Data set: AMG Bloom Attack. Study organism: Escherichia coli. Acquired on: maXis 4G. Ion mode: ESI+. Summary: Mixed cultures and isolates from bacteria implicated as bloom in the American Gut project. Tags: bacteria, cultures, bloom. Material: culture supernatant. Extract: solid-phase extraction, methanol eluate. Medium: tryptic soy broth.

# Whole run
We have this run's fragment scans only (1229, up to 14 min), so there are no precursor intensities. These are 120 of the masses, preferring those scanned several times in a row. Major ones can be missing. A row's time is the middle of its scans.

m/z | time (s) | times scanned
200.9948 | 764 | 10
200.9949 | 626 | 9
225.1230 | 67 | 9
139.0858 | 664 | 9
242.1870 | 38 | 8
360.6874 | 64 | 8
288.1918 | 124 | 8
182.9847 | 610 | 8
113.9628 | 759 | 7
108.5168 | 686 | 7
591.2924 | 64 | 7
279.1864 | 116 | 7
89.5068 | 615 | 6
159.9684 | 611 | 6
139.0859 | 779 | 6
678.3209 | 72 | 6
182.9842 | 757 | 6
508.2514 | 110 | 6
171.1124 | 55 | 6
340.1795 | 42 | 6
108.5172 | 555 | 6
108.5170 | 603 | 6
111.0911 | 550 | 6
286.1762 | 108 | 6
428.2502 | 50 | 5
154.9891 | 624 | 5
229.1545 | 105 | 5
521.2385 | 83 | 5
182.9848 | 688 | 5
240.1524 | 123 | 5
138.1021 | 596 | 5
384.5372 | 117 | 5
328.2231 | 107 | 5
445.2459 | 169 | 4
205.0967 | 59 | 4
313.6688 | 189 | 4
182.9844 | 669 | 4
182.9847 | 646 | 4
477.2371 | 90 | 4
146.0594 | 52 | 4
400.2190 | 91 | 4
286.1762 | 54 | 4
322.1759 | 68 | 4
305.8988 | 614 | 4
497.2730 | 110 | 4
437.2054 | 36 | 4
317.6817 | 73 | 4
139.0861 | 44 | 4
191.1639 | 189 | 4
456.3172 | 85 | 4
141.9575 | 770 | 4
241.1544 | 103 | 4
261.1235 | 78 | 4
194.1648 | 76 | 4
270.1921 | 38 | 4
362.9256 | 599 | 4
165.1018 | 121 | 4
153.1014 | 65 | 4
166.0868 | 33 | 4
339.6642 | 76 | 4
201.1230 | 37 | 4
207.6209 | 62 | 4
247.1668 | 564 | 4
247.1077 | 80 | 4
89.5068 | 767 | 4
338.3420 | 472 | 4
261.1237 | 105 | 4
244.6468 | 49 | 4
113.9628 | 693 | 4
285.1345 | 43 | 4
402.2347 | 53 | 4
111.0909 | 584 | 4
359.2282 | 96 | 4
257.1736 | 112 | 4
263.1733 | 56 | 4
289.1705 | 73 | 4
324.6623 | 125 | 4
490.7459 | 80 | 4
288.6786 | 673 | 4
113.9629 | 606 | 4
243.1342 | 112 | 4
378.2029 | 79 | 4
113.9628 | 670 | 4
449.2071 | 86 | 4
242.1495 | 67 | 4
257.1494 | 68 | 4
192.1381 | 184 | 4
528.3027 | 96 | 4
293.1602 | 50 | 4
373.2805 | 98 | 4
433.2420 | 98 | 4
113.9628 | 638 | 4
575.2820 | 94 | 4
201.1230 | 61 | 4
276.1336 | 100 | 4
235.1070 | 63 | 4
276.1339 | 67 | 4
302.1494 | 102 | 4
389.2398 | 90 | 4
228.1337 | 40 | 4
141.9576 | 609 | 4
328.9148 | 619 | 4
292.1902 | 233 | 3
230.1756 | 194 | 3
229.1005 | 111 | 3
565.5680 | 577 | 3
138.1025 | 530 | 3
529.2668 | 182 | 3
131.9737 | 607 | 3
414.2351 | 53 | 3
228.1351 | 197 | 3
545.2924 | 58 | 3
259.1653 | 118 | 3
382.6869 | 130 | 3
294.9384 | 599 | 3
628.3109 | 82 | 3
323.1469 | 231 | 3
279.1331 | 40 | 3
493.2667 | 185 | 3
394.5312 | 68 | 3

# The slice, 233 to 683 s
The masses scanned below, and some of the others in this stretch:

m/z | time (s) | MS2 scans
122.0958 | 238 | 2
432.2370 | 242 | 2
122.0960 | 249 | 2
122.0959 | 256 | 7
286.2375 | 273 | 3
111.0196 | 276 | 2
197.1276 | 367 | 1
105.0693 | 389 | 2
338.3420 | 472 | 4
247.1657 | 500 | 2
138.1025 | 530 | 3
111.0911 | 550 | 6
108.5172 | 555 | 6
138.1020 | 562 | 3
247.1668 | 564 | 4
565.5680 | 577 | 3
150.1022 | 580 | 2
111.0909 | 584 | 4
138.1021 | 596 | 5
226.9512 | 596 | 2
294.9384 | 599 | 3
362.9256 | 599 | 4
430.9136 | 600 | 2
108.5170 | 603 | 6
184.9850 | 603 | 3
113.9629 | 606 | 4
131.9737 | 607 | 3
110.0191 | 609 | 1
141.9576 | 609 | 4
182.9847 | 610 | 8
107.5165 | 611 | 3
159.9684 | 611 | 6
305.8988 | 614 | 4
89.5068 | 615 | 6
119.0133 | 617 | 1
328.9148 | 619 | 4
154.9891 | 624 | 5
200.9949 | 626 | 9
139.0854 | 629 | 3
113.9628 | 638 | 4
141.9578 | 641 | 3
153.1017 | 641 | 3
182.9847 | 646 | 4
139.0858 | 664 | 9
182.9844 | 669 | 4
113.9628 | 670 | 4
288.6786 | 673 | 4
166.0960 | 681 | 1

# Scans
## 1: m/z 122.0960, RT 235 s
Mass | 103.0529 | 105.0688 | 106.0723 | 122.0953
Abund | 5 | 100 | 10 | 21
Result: Composition C8H12N+; not identified further.
Assigned peaks: 122.0953 precursor; 105.0688 C8H9+ loss of NH3

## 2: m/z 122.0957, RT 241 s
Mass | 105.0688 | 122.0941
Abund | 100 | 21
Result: Composition C8H12N+; not identified further.
Assigned peaks: 105.0688 C8H9+ loss of NH3

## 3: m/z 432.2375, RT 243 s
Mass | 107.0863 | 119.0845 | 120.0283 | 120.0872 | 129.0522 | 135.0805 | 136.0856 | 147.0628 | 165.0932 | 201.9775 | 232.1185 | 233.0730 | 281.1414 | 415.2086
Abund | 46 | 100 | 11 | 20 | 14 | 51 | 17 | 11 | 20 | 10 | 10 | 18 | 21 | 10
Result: Composition C24H34NO6+; not identified further.
Assigned peaks: 415.2086 C24H31O6+ loss of NH3; 232.1185 C10H18NO5+; 135.0805 C9H11O+; 120.0283 C3H6NO4+; 119.0845 C9H11+; 107.0863 C8H11+

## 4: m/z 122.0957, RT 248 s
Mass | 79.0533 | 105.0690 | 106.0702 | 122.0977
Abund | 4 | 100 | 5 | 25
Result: Composition C8H12N+; not identified further.
Assigned peaks: 122.0977 precursor; 105.0690 C8H9+ loss of NH3; 79.0533 C6H7+ loss of C2H5N

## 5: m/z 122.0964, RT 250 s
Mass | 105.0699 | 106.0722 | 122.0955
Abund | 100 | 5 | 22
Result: Composition C8H12N+; not identified further.
Assigned peaks: 122.0955 precursor; 105.0699 C8H9+ loss of NH3

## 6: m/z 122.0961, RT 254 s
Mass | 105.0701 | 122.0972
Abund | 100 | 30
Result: Composition C8H12N+; not identified further.
Assigned peaks: 122.0972 precursor; 105.0701 C8H9+ loss of NH3

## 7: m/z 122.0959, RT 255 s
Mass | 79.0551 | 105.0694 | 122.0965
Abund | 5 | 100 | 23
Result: Composition C8H12N+; not identified further.
Assigned peaks: 122.0965 precursor; 105.0694 C8H9+ loss of NH3; 79.0551 C6H7+ loss of C2H5N

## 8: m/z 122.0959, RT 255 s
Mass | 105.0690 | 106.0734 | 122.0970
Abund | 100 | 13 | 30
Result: Composition C8H12N+; not identified further.
Assigned peaks: 122.0970 precursor; 105.0690 C8H9+ loss of NH3

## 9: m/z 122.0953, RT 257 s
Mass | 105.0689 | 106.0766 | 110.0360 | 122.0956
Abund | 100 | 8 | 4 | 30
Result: Composition C8H12N+; not identified further. Class: Benzene and substituted derivatives.
Assigned peaks: 122.0956 precursor; 105.0689 C8H9+ loss of NH3

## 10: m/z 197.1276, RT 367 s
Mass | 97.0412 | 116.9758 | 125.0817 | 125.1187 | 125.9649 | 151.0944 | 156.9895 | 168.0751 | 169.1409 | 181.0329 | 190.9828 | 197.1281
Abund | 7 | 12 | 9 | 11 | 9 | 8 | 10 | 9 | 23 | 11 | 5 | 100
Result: Best ion formula, uncertain: C10H17N2O2+. A better scan would help confirm this.

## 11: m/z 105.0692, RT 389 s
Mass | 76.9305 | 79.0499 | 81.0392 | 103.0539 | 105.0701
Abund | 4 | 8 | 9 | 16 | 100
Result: Best ion formula, uncertain: C8H9+.

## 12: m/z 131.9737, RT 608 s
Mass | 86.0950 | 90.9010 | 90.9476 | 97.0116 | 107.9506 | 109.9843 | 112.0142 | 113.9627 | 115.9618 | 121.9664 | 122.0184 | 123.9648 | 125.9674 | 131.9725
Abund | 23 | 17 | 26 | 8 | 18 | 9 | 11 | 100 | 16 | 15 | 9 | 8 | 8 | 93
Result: Likely inorganic or metal-containing ion.

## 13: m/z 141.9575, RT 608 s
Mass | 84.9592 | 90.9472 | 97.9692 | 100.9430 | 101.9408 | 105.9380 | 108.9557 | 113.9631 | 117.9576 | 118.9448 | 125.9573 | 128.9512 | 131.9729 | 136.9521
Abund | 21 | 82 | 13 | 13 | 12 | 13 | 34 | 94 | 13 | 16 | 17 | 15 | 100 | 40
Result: Likely inorganic or metal-containing ion.

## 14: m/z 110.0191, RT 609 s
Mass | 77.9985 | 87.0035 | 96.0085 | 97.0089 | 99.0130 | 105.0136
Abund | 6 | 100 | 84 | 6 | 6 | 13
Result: Likely inorganic or metal-containing ion.

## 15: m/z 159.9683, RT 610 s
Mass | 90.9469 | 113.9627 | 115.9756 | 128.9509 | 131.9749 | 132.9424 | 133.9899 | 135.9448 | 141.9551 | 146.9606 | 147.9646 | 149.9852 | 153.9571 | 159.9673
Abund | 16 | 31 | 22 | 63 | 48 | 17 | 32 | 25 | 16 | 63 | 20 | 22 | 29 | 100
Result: Likely inorganic or metal-containing ion.

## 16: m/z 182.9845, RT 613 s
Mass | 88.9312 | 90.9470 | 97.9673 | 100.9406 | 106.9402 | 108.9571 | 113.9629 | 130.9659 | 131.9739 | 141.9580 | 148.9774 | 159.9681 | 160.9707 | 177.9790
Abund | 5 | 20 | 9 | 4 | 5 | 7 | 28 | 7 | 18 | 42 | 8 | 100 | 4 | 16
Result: Likely inorganic or metal-containing ion.

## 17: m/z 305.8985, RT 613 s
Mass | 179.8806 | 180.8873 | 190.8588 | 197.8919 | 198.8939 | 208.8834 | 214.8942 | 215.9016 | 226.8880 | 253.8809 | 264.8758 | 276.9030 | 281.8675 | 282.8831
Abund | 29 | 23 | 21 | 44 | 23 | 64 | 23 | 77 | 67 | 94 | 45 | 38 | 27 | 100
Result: Likely inorganic or metal-containing ion. A better scan would help confirm this.

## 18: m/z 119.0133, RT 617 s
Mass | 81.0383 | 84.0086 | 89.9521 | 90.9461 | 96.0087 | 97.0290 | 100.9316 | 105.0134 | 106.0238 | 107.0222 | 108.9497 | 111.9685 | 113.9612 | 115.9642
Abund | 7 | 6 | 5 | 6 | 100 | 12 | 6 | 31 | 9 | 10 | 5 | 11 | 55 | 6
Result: Likely inorganic or metal-containing ion. A better scan would help confirm this.

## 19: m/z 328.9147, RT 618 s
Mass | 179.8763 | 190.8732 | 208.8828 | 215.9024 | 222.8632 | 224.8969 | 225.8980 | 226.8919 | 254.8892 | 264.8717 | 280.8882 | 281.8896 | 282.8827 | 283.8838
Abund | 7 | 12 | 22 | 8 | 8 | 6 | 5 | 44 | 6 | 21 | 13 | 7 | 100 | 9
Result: Likely inorganic or metal-containing ion.

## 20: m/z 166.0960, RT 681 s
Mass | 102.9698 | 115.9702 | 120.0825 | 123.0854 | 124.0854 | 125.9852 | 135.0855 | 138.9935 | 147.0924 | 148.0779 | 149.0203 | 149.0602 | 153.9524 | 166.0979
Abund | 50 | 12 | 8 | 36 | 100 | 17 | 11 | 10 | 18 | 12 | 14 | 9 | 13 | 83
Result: Best ion formula, uncertain: C8H12N3O+. A better scan would help confirm this.

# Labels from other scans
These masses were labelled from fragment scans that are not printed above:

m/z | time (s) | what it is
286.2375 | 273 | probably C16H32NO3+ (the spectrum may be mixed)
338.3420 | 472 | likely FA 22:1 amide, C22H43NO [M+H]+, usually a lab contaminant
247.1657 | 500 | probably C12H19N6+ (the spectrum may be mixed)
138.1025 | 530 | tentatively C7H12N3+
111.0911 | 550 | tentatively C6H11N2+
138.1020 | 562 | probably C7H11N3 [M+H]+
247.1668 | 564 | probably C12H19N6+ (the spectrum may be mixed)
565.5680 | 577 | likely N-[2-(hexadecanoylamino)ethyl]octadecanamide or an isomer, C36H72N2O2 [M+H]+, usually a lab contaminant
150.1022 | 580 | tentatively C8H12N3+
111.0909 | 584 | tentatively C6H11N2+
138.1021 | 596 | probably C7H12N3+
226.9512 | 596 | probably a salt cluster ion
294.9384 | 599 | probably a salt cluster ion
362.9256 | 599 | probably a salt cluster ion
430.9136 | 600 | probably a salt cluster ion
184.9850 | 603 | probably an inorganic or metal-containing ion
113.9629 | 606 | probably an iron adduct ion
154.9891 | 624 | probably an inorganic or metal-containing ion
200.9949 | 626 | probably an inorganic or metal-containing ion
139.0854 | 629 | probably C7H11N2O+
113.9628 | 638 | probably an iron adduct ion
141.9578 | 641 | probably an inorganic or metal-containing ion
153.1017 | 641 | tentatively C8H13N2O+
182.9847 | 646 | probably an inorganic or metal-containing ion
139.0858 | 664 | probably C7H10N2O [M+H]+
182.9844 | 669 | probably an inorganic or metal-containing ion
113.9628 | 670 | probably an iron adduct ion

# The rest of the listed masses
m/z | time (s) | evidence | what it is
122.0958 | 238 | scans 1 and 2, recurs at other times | C8H12N+ (perhaps background, or a peak's tail)
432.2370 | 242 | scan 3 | C24H34NO6+
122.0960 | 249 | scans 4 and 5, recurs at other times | C8H12N+ (perhaps background, or a peak's tail)
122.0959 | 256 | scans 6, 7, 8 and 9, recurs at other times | C8H12N+ (perhaps background, or a peak's tail)
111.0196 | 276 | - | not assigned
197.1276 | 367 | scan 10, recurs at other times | tentatively C10H17N2O2+ (perhaps background, or a peak's tail)
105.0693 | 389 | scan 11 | tentatively C8H9+
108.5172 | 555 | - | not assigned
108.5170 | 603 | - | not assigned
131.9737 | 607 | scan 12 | probably an inorganic or metal-containing ion
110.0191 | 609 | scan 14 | probably an inorganic or metal-containing ion
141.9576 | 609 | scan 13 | probably an inorganic or metal-containing ion
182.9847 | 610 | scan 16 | probably an inorganic or metal-containing ion
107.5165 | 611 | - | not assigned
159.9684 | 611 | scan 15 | probably an inorganic or metal-containing ion
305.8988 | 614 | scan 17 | probably an inorganic or metal-containing ion
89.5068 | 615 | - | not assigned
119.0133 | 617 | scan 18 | probably an inorganic or metal-containing ion
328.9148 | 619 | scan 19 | probably an inorganic or metal-containing ion
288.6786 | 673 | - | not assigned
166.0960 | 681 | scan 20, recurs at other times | tentatively C8H12N3O+ (perhaps background, or a peak's tail)